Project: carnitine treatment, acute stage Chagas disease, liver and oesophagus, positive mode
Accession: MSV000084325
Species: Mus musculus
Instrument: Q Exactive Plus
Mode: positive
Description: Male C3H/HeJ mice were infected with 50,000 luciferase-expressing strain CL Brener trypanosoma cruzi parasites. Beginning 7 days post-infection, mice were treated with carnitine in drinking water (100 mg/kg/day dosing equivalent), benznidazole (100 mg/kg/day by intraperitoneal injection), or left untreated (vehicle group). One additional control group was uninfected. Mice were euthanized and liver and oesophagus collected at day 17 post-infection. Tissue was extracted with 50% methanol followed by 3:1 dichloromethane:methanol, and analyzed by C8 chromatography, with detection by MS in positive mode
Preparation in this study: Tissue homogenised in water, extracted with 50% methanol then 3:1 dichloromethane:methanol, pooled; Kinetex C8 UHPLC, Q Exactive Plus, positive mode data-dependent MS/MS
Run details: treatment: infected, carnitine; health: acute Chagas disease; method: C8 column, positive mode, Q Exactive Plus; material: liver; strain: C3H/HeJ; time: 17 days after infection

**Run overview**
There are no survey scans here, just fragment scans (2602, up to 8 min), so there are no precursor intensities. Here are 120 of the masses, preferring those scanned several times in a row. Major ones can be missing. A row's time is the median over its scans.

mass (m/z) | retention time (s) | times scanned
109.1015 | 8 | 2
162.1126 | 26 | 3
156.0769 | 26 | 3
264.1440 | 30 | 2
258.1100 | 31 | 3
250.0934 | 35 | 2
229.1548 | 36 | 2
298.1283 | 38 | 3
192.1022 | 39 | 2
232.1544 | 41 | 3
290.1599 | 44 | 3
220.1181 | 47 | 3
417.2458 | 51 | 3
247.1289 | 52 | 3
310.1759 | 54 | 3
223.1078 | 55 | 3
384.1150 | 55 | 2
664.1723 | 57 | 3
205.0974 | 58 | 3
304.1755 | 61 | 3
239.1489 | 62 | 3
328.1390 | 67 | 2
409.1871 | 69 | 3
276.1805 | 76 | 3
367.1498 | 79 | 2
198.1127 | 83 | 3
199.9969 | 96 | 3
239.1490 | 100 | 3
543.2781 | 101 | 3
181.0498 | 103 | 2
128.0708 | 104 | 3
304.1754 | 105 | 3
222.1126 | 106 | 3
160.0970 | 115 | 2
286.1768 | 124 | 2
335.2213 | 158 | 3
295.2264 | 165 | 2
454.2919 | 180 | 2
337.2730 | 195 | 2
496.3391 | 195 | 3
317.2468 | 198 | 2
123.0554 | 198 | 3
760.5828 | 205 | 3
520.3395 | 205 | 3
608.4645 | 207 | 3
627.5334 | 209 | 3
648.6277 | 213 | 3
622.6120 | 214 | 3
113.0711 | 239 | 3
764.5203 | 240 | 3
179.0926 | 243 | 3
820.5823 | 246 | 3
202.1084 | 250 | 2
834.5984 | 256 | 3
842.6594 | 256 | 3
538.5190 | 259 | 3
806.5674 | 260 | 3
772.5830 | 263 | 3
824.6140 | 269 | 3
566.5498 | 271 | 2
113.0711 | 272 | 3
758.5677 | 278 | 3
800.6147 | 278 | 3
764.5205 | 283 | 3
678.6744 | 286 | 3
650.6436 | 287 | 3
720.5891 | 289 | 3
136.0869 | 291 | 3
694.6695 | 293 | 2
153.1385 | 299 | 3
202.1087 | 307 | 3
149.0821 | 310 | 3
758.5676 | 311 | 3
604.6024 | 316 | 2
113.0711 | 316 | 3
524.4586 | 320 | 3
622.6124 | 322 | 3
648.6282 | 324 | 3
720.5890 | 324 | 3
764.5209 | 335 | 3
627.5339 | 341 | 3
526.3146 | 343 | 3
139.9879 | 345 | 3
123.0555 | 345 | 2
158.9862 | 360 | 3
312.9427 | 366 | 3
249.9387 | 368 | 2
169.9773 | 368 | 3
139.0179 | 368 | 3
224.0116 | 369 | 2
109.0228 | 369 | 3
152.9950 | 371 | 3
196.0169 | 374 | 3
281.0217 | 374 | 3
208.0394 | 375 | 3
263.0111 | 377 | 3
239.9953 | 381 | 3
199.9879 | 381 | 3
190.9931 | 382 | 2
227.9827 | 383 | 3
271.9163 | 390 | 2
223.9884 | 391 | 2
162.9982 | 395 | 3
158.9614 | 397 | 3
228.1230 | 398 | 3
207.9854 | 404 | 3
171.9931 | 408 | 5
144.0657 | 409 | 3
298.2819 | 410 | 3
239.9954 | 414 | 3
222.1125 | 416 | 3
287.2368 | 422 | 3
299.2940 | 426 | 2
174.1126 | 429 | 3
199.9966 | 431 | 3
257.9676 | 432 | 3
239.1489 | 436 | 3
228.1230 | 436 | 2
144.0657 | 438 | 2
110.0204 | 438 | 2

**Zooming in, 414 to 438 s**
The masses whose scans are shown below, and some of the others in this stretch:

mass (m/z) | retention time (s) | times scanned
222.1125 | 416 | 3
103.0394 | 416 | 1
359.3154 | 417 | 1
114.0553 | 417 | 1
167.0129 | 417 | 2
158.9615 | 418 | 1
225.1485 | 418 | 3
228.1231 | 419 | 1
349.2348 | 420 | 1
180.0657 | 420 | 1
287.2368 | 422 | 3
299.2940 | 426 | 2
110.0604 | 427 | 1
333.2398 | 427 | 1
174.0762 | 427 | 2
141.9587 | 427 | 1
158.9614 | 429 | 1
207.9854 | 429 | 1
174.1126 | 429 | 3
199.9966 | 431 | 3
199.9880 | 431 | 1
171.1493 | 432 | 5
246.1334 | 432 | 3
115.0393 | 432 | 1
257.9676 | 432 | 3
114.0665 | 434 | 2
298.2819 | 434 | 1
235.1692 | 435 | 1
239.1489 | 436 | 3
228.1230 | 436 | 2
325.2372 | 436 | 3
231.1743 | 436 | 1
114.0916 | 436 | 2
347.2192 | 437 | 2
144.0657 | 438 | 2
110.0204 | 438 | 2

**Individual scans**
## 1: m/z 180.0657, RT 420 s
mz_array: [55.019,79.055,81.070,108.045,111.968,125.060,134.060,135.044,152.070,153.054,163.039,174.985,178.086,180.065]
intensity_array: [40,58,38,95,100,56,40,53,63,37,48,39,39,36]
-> Mass differences fit NH3 to 163.039, CO to 152.070, CH3NO to 135.044, CH2O2 to 134.060. Ion formula probably C9H10NO3+.
Structure candidates for C9H11NO4 [M+H-H2O]+, most likely first: dopa, NC(Cc1ccc(O)c(O)c1)C(=O)O 0.13 | none of these 0.87

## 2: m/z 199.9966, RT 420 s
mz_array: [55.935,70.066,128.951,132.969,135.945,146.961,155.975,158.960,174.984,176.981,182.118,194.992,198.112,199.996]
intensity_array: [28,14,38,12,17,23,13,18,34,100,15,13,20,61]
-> Likely inorganic or metal-containing ion.

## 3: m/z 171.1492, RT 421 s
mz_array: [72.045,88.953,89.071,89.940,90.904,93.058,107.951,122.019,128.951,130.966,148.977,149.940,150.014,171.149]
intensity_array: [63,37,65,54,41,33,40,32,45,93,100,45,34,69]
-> Composition C9H19N2O+; not identified further. Some main peaks are unassigned, so the spectrum may be mixed.

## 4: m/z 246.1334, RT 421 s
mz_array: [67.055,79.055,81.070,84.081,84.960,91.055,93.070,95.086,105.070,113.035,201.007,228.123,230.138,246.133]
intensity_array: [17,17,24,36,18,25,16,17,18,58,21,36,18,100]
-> Mass differences fit H2O to 228.123, C6H10O5 to 84.081. Ion formula probably C11H20NO5+. This ion alone may not settle the call.

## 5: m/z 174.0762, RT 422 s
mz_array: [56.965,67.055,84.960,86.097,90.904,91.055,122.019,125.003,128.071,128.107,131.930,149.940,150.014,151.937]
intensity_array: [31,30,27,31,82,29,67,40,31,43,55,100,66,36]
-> Mass differences fit CH2O2 to 128.071. Ion formula probably C7H12NO4+. This spectrum alone may not be enough to confirm it. Some main peaks are unassigned, so the spectrum may be mixed.

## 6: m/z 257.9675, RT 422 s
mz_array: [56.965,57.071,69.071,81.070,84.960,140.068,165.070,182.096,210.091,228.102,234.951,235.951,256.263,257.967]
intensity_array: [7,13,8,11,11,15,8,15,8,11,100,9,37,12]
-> Likely inorganic or metal-containing ion. A better scan would help confirm this.

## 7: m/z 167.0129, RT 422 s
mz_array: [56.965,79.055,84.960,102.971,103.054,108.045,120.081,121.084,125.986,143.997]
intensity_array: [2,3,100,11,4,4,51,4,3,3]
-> Likely calcium adduct ion: CaC5H7N2O2+.

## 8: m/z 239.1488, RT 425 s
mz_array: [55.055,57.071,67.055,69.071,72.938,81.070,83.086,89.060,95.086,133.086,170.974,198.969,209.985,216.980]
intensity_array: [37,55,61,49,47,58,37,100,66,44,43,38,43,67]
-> By mass alone: 89.060 C4H9O2+, 81.070 C6H9+, 69.071 C5H9+, 67.055 C5H7+, 57.071 C4H9+.

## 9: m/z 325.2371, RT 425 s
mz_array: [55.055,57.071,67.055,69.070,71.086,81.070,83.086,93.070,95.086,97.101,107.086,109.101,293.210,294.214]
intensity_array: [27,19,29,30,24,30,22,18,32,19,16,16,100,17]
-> Tentatively the lipid FA 18:3;O2 methyl ester (C19H32O4, [M+H]+).

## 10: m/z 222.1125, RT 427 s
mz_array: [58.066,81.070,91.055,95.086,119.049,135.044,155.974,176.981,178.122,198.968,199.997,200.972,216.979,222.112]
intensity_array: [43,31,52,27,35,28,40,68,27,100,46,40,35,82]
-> Mass differences fit CO2 to 178.122. Ion formula probably C12H16NO3+. This spectrum alone may not be enough to confirm it.

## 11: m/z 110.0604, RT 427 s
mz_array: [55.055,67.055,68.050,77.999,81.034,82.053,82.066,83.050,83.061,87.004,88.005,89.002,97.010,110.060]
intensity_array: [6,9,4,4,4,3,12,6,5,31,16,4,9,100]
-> Mass differences fit HCN to 83.050, CO to 82.066, C2H2O to 68.050, HNCO to 67.055. Composition C6H8NO+; not identified further. A better scan would help confirm this.

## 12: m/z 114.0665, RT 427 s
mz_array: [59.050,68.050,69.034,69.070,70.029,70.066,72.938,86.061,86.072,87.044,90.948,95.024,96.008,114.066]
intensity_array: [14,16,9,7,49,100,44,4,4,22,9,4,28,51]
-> Ion formula probably C4H8N3O+.

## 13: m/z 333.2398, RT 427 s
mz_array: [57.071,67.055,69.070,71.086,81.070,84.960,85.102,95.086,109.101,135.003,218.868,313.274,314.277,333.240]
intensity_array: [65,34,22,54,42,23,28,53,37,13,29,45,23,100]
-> By mass alone: 109.101 C8H13+, 95.086 C7H11+, 81.070 C6H9+, 71.086 C5H11+, 57.071 C4H9+.

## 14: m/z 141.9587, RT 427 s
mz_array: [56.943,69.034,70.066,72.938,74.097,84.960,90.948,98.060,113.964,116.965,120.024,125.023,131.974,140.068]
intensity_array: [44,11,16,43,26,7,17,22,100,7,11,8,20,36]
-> Likely iron adduct ion: FeC3H4NO2+.

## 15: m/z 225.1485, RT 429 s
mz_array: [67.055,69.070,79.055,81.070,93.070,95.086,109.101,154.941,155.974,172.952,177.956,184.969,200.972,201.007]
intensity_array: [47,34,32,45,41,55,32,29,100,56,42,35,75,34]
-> Ion formula probably C13H21O3+. A better scan would help confirm this. Some main peaks are unassigned, so the spectrum may be mixed.

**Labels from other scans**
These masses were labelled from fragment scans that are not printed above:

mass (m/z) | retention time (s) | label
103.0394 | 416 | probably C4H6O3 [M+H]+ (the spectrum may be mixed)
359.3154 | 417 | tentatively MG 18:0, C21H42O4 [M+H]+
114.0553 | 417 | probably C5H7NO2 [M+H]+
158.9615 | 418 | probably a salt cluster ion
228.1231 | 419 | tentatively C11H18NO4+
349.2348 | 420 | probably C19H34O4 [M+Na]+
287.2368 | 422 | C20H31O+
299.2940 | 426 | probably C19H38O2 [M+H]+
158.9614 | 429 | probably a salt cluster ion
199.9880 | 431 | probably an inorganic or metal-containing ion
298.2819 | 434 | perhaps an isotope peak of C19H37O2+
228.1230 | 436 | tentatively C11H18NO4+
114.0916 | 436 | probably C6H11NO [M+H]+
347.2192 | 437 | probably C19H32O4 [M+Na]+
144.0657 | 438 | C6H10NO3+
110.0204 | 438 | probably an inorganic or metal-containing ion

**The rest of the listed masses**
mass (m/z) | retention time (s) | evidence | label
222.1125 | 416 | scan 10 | tentatively C12H16NO3+
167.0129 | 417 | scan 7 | probably a calcium adduct ion
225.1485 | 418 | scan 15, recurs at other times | tentatively C13H21O3+ (the spectrum may be mixed) (perhaps background, or a peak's tail)
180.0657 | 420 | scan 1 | tentatively C9H10NO3+
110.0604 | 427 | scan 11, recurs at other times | probably C6H8NO+ (perhaps background, or a peak's tail)
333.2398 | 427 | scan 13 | unknown
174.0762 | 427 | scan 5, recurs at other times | tentatively C7H12NO4+ (the spectrum may be mixed) (perhaps background, or a peak's tail)
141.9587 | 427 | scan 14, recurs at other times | probably an iron adduct ion (perhaps background, or a peak's tail)
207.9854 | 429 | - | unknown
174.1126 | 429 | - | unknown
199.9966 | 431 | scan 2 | probably an inorganic or metal-containing ion
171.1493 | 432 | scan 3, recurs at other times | probably C9H19N2O+ (the spectrum may be mixed) (perhaps background, or a peak's tail)
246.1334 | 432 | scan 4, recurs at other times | tentatively C11H20NO5+ (perhaps background, or a peak's tail)
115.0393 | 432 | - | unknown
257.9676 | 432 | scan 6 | probably an inorganic or metal-containing ion
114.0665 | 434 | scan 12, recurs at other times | tentatively C4H8N3O+ (perhaps background, or a peak's tail)
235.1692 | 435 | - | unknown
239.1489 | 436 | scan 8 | unknown
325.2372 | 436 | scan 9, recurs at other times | tentatively FA 18:3;O2 methyl ester, C19H32O4 [M+H]+ (perhaps background, or a peak's tail)
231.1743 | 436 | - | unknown